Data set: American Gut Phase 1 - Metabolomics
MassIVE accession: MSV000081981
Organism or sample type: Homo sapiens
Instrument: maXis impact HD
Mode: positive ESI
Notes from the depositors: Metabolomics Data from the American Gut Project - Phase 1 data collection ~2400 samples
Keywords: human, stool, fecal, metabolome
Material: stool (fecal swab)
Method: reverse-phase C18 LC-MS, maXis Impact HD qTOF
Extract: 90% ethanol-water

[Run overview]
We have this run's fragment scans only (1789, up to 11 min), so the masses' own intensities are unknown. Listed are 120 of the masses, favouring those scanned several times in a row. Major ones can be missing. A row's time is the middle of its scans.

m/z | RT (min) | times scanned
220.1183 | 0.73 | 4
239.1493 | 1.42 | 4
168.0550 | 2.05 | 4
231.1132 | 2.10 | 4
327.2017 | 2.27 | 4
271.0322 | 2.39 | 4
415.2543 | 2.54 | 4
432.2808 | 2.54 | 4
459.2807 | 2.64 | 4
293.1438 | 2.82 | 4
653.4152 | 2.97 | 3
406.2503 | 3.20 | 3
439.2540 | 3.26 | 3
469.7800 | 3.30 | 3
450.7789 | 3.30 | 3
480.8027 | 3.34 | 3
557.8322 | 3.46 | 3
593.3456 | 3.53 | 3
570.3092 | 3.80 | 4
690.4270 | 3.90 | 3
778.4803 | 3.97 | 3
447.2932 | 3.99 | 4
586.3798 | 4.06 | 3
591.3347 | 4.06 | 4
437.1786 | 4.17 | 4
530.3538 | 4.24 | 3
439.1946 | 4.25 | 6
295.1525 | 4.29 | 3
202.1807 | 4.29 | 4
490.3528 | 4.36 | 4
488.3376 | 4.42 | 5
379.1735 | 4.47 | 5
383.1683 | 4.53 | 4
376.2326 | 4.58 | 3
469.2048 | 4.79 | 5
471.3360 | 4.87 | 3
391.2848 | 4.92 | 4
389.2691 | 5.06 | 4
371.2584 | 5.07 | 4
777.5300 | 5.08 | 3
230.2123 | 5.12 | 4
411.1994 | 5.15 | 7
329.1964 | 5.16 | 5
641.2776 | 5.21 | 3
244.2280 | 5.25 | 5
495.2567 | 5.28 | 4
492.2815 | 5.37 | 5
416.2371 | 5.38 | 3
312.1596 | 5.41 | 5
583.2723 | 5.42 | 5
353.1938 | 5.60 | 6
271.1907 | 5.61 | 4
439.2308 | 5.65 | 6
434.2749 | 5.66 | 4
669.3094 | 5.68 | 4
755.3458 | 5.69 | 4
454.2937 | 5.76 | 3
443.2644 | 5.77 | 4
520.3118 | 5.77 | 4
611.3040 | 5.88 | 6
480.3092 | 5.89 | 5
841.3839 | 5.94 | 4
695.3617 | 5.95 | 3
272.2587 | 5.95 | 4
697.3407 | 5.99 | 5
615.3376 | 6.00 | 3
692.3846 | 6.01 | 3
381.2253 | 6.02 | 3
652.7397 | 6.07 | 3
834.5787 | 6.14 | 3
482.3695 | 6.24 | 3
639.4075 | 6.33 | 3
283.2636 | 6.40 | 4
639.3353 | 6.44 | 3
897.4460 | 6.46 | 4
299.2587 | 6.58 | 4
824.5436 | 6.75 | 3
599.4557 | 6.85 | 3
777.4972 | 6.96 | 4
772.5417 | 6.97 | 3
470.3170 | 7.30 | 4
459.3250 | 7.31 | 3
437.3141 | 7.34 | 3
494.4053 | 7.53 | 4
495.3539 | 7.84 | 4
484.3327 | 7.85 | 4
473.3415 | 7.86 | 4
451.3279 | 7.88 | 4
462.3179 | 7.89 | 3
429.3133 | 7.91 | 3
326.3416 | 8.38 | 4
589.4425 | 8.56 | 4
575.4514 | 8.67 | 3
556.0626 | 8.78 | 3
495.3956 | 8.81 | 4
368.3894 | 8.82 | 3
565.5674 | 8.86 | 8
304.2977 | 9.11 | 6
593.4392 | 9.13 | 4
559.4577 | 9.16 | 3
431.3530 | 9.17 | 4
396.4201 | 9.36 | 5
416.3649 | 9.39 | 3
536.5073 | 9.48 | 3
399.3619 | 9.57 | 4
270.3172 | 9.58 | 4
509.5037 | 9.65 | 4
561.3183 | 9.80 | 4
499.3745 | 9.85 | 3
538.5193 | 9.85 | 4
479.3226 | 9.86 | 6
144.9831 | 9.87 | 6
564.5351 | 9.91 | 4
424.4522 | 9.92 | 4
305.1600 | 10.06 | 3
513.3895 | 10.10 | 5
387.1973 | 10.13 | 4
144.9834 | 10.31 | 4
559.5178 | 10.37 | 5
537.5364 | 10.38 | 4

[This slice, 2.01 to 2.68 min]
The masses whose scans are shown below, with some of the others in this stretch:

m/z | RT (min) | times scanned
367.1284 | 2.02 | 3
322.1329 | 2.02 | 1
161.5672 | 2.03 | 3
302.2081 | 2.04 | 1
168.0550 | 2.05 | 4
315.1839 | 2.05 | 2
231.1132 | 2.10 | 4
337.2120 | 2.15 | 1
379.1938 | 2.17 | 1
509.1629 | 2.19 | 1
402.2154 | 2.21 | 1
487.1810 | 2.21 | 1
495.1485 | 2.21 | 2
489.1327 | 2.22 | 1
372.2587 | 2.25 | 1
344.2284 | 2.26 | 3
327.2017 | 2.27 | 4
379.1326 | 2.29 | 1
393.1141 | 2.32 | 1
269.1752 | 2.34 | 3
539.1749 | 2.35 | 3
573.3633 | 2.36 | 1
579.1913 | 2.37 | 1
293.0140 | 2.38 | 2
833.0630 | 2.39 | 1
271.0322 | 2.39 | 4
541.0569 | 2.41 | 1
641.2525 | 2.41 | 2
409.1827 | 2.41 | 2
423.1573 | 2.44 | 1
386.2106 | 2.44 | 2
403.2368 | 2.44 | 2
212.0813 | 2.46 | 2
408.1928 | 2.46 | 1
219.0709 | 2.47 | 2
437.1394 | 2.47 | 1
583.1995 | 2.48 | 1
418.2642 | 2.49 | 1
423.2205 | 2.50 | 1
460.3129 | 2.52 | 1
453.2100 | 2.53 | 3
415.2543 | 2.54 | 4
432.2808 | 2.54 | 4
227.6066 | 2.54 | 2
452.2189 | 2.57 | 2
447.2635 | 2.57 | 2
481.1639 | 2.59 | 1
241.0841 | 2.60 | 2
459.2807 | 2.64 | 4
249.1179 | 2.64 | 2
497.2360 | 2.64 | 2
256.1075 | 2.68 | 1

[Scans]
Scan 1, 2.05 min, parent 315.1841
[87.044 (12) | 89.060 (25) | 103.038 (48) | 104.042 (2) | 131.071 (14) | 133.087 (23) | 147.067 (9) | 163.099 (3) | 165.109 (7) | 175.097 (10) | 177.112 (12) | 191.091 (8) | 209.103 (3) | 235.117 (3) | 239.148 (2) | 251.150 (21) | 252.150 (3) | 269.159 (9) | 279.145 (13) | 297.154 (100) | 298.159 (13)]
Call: Likely magnesium adduct ion: MgC15H31O3S+.

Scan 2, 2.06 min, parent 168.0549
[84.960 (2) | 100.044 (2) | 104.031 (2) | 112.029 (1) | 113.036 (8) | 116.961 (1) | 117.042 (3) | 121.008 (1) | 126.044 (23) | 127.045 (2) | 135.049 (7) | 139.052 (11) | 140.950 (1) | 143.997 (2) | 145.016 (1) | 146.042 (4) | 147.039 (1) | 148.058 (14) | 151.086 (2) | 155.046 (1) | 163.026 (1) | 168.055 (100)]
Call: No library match. No formula scored well. Precursor loses C2H2O to 126.044.

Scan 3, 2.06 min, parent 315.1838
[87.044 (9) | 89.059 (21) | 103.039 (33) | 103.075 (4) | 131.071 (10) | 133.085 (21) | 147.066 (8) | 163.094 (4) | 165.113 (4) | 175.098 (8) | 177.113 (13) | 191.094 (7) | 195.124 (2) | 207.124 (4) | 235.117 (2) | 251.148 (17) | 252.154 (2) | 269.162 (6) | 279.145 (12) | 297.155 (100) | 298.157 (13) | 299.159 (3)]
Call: Likely magnesium adduct ion: MgC15H31O3S+.

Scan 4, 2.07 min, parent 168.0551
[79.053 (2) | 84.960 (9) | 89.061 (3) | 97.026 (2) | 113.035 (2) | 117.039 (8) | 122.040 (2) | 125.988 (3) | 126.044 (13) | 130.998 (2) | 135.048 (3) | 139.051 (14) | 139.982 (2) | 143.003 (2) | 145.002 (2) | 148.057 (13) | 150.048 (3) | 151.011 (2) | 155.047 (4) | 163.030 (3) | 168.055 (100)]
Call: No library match. No formula scored well. Precursor loses C2H2O to 126.044. Fragments with one fitting formula: 113.035 C4H5N2O2+.

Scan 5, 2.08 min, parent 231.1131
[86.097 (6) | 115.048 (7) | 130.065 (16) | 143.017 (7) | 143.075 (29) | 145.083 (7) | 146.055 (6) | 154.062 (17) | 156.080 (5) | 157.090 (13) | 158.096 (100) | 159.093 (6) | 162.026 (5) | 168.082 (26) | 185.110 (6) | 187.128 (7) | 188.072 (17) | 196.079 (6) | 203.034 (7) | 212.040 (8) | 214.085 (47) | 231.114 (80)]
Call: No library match. No formula scored well. Fragments with one fitting formula: 158.096 C11H12N+, 156.080 C11H10N+, 130.065 C9H8N+.

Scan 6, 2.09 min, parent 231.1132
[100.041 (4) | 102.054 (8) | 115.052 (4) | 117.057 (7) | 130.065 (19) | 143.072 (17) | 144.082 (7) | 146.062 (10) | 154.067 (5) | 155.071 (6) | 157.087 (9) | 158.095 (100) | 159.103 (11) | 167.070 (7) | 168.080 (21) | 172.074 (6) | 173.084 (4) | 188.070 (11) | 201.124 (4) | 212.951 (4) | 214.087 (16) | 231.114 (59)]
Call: Ion formula C13H15N2O2+; adduct and structure open. This scan alone may not settle the call.

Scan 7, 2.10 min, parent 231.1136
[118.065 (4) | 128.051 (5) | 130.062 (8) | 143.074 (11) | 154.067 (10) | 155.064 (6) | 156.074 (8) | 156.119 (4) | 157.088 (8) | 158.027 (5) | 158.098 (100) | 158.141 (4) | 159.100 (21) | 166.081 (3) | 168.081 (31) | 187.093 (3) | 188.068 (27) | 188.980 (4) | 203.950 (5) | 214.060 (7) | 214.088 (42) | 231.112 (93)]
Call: Ion formula C13H15N2O2+; adduct and structure open. This scan alone may not settle the call.

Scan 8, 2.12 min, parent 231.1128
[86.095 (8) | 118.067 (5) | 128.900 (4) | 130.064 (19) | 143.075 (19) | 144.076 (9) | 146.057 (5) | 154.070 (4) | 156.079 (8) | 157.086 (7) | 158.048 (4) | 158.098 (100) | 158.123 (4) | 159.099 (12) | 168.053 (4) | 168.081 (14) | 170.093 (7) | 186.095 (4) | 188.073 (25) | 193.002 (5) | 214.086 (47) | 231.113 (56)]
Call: Likely Tetrahydroharman-3-carboxylic acid, CC1NC(C(=O)O)Cc2c1[nH]c1ccccc21 (C13H14N2O2, [M+H]+). Class: Harmala alkaloids. This scan alone may not settle the call.
Chance of each structure for C13H14N2O2 [M+H]+: Tetrahydroharman-3-carboxylic acid, CC1NC(C(=O)O)Cc2c1[nH]c1ccccc21 0.80; something else 0.20
Peak formulas, by exact mass: 158.098 C11H12N+ (loss of C2H3NO2); 168.081 C12H10N+ (loss of CH5NO2); 214.086 C13H12NO2+ (loss of NH3); 231.113 precursor

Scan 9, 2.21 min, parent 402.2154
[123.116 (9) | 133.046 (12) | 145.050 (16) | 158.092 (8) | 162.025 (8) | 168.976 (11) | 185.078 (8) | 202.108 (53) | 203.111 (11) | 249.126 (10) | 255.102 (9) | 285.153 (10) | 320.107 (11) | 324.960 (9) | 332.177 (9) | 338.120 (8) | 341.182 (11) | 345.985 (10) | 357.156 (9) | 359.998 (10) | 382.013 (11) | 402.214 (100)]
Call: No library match. No formula scored well. Precursor loses C2H7N to 357.156. Fragments with one fitting formula: 158.092 C6H12N3O2+.

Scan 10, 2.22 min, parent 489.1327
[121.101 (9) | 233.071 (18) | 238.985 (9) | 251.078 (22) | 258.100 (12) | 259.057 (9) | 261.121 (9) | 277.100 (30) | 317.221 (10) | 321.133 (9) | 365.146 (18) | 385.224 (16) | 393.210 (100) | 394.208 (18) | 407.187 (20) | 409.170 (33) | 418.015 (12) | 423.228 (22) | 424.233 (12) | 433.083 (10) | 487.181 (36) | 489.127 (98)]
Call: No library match. No formula scored well. Fragments with one fitting formula: 121.101 C9H13+.

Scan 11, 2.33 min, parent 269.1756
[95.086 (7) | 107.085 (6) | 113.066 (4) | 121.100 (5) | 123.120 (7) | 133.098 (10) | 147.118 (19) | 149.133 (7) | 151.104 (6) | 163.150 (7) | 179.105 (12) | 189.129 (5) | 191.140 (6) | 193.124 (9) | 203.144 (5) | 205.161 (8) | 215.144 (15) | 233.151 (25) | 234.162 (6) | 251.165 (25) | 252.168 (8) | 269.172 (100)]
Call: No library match. No formula scored well. Precursor loses H2O to 251.165, 3 H2O to 215.144. Fragments with one fitting formula: 149.133 C11H17+, 95.086 C7H11+.

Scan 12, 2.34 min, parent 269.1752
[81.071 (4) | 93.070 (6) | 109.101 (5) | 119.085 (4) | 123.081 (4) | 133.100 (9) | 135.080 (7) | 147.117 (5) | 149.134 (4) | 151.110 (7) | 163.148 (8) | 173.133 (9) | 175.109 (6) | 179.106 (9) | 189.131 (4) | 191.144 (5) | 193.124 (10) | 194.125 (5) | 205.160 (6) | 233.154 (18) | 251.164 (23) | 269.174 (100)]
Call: C15H25O4+; most likely C15H24O4 as [M+H]+. No structure assigned.
Chance of each structure for C15H24O4 [M+H]+: Deoxydihydro-artemisinin, CC1CCC2C(C)C(O)OC3OC4(C)CCC1C32O4 0.10; CC1CCC2C(C)COC3OC4(C)CCC1C32OO4 0.03; something else 0.87
Peak formulas, by exact mass: 81.071 C6H9+; 93.070 C7H9+; 109.101 C8H13+; 119.085 C9H11+; 123.081 C8H11O+; 135.080 C9H11O+; 147.117 C11H15+; 163.148 C12H19+; 173.133 C13H17+; 191.144 C13H19O+ (loss of C2H6O3); 233.154 C15H21O2+ (loss of 2 H2O); 251.164 C15H23O3+ (loss of H2O); 269.174 precursor

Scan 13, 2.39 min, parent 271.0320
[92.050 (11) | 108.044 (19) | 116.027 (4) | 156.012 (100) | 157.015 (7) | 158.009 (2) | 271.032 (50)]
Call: Neutral formula C9H10N4O2S2 ([M+H]+); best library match sulfamethizole, SMILES Cc1nnc(NS(=O)(=O)c2ccc(N)cc2)s1. Class: Benzenoids > Benzene and substituted derivatives.
Peak formulas, by exact mass: 92.050 C6H6N+ (piece *c1ccc(N)cc1); 108.044 C6H6NO+; 116.027 C3H6N3S+; 156.012 C6H6NO2S+ (piece *S(=O)(=O)c1ccc(N)cc1); 158.009 C6H8NS2+; 271.032 precursor

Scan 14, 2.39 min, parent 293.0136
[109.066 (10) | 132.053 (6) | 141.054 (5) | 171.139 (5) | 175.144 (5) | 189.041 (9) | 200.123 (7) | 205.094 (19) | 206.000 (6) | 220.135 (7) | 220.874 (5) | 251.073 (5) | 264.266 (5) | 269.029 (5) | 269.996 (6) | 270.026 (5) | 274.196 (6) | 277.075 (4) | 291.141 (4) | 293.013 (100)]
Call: Appears at about the same time as scan 13, and together they fit one molecule, C9H10N4O2S2, as [M+H]+ there and [M+Na]+ here. The ion is then C9H10N4NaO2S2+.

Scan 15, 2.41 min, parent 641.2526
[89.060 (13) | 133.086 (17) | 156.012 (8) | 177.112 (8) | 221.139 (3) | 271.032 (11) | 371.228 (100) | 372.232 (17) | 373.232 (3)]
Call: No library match. No formula scored well. Fragments with one fitting formula: 89.060 C4H9O2+.

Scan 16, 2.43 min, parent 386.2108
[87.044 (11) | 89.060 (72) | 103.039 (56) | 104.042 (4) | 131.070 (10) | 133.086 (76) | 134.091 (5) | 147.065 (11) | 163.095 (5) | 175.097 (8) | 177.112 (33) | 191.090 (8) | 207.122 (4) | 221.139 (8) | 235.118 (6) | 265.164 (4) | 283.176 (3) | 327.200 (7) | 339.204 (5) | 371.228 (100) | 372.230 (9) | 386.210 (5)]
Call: Likely magnesium adduct ion: MgC13H34N2O9+.

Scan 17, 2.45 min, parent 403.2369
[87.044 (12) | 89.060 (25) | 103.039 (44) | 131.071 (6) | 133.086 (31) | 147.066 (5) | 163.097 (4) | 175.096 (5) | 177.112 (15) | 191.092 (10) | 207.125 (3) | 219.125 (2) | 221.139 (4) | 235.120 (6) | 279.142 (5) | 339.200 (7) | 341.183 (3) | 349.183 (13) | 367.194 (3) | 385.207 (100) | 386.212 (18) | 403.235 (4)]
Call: Likely magnesium adduct ion: MgC14H36N4O6Na+.

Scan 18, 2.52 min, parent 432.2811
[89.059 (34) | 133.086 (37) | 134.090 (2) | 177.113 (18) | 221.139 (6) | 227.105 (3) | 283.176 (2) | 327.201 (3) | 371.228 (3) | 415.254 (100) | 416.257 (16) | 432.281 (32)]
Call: Likely Nonaethylene glycol, OCCOCCOCCOCCOCCOCCOCCOCCOCCO (C18H38O10, [M+NH4]+). Class: Organooxygen compounds.
Chance of each structure for C18H38O10 [M+NH4]+: Nonaethylene glycol, OCCOCCOCCOCCOCCOCCOCCOCCOCCO 0.87; something else 0.13
Peak formulas, by exact mass: 89.059 C4H9O2+ (piece *CCOCCO); 177.113 C8H17O4+ (piece *CCOCCOCCOCCO); 221.139 C10H21O5+ (piece *CCOCCOCCOCCOCCO); 415.254 C18H39O10+ (loss of NH3); 432.281 precursor

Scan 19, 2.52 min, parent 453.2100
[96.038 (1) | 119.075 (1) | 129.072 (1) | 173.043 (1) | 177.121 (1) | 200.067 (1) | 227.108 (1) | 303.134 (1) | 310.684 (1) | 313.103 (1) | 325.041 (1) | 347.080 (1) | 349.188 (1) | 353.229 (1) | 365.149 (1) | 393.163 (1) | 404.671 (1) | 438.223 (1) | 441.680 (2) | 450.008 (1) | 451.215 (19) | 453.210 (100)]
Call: Elutes with scan 18, and the two masses fit one molecule, C18H38O10, as [M+NH4]+ there and [M+K]+ here. So this ion is probably C18H38KO10+.

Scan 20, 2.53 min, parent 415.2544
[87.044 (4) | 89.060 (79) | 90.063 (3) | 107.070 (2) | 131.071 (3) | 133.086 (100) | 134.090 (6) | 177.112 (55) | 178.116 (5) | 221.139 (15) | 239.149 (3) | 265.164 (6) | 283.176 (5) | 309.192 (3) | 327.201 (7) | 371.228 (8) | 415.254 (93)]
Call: Elutes with scan 18, and the two masses fit one molecule, C18H38O10, as [M+NH4]+ there and [M+H]+ here. Nonaethylene glycol, C18H38O10, [M+H]+, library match (level 2). SMILES C(COCCOCCOCCO)OCCOCCOCCOCCOCCO. (Organooxygen compounds).
Peak formulas, by exact mass: 87.044 C4H7O2+; 89.060 C4H9O2+ (piece *CCOCCO); 107.070 C4H11O3+ (piece *OCCOCCO); 131.071 C6H11O3+; 177.112 C8H17O4+ (piece *CCOCCOCCOCCO); 221.139 C10H21O5+ (piece *CCOCCOCCOCCOCCO); 239.149 C10H23O6+ (piece *OCCOCCOCCOCCOCCO); 265.164 C12H25O6+ (piece *CCOCCOCCOCCOCCOCCO); 283.176 C12H27O7+ (piece *OCCOCCOCCOCCOCCOCCO); 309.192 C14H29O7+ (piece *CCOCCOCCOCCOCCOCCOCCO); 327.201 C14H31O8+ (piece *OCCOCCOCCOCCOCCOCCOCCO); 371.228 C16H35O9+ (loss of C2H4O); 415.254 precursor

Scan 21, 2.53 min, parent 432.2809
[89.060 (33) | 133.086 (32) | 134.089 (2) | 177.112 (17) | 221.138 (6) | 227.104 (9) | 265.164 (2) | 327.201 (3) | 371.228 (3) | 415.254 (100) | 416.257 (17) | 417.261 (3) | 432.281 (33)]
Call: Likely Nonaethylene glycol, OCCOCCOCCOCCOCCOCCOCCOCCOCCO (C18H38O10, [M+NH4]+). Class: Organooxygen compounds.
Chance of each structure for C18H38O10 [M+NH4]+: Nonaethylene glycol, OCCOCCOCCOCCOCCOCCOCCOCCOCCO 0.87; something else 0.13
Peak formulas, by exact mass: 89.060 C4H9O2+ (piece *CCOCCO); 177.112 C8H17O4+ (piece *CCOCCOCCOCCO); 221.138 C10H21O5+ (piece *CCOCCOCCOCCOCCO); 415.254 C18H39O10+ (loss of NH3); 432.281 precursor

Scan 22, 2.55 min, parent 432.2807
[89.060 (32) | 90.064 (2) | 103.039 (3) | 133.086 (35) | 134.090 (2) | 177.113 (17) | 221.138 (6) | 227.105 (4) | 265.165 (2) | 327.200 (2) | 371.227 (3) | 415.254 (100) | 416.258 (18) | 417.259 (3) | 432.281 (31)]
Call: Likely Nonaethylene glycol, OCCOCCOCCOCCOCCOCCOCCOCCOCCO (C18H38O10, [M+NH4]+). Class: Organooxygen compounds.
Chance of each structure for C18H38O10 [M+NH4]+: Nonaethylene glycol, OCCOCCOCCOCCOCCOCCOCCOCCOCCO 0.87; something else 0.13
Peak formulas, by exact mass: 89.060 C4H9O2+ (piece *CCOCCO); 177.113 C8H17O4+ (piece *CCOCCOCCOCCO); 221.138 C10H21O5+ (piece *CCOCCOCCOCCOCCO); 415.254 C18H39O10+ (loss of NH3); 432.281 precursor

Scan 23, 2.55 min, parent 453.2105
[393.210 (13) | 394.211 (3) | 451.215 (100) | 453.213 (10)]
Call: Comes out with scan 18, and together they fit one molecule, C18H38O10, as [M+NH4]+ there and [M+K]+ here. So this ion is probably C18H38KO10+.

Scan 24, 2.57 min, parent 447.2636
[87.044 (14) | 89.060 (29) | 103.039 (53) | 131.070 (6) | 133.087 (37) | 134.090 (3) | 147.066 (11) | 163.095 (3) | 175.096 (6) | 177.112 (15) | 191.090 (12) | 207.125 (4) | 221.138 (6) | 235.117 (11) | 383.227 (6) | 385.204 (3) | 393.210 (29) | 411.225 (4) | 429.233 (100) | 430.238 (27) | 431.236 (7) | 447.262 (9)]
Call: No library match. No formula scored well. Fragments with one fitting formula: 147.066 C6H11O4+, 103.039 C4H7O3+, 89.060 C4H9O2+, 87.044 C4H7O2+.

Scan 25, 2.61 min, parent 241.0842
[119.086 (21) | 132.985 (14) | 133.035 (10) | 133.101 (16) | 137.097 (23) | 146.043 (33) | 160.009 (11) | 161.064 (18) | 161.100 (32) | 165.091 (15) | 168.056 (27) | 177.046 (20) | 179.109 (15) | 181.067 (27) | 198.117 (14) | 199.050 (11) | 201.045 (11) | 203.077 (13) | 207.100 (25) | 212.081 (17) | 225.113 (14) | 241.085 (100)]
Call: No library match. No formula scored well. Fragments with one fitting formula: 119.086 C9H11+.

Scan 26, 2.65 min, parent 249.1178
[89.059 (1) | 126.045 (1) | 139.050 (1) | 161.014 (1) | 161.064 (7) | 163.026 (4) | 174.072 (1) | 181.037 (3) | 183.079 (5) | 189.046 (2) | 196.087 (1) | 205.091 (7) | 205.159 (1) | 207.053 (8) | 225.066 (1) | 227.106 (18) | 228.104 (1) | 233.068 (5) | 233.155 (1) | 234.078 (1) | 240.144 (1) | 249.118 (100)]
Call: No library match. No formula scored well.

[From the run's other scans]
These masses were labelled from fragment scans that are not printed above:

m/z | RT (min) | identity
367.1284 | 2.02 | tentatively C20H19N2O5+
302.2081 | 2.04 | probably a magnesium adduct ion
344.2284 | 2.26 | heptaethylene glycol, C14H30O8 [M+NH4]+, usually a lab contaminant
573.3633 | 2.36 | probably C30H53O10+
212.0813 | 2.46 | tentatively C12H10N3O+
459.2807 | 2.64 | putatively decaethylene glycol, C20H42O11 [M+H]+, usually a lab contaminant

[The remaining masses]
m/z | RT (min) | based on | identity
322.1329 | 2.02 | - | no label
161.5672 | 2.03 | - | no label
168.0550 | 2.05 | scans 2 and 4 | no label
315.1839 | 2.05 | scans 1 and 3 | probably a magnesium adduct ion
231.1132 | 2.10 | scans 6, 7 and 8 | likely Tetrahydroharman-3-carboxylic acid, C13H14N2O2 [M+H]+
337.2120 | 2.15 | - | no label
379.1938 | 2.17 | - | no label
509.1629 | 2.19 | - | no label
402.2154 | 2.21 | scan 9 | no label
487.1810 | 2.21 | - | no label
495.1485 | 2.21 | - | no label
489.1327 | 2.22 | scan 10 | no label
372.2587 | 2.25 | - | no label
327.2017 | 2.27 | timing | probably [M+H]+ of the molecule that gives 344.2284 (heptaethylene glycol), usually a lab contaminant
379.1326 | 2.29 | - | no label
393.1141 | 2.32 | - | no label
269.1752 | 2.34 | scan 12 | probably C15H24O4 [M+H]+
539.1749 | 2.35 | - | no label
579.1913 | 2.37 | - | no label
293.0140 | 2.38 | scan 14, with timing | probably [M+Na]+ of the molecule that gives 271.0322 (putatively sulfamethizole), often an added standard
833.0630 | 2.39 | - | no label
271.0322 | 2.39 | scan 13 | putatively sulfamethizole, C9H10N4O2S2 [M+H]+, often an added standard
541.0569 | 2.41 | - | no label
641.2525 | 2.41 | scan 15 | no label
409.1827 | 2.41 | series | probably an ethoxylated polymer, one of a series with steps of C2H4O
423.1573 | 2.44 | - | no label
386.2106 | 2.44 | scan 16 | probably a magnesium adduct ion
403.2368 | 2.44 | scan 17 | probably a magnesium adduct ion
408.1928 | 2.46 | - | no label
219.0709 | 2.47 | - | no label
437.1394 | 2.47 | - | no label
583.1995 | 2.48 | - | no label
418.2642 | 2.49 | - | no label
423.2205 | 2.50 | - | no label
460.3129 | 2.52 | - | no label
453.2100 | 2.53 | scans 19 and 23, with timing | probably [M+K]+ of the molecule that gives 415.2543 (putatively Nonaethylene glycol), usually a lab contaminant
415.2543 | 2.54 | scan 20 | putatively Nonaethylene glycol, C18H38O10 [M+H]+, usually a lab contaminant
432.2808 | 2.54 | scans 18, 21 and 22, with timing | probably [M+NH4]+ of the molecule that gives 415.2543 (putatively Nonaethylene glycol), usually a lab contaminant
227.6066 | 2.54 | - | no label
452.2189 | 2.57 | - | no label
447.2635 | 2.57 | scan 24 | no label
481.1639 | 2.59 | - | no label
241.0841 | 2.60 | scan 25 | no label
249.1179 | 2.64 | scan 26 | no label
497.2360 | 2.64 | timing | probably [M+K]+ of the molecule that gives 459.2807 (putatively decaethylene glycol), usually a lab contaminant
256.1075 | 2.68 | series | probably an ethoxylated polymer, one of a series with steps of C2H4O

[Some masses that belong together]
- At 2.26 min, 2 masses probably come from one molecule, heptaethylene glycol (C14H30O8), usually a lab contaminant: 344.2284 [M+NH4]+ and 327.2017 [M+H]+.
- At 2.39 min, 2 masses probably come from one molecule, putatively sulfamethizole (C9H10N4O2S2), often an added standard: 271.0322 [M+H]+ and 293.0140 [M+Na]+.
- At 2.54 min, 3 masses probably come from one molecule, putatively Nonaethylene glycol (C18H38O10), usually a lab contaminant: 415.2543 [M+H]+, 432.2808 [M+NH4]+ and 453.2100 [M+K]+.
- At 2.64 min, 2 masses probably come from one molecule, putatively decaethylene glycol (C20H42O11), usually a lab contaminant: 459.2807 [M+H]+ and 497.2360 [M+K]+.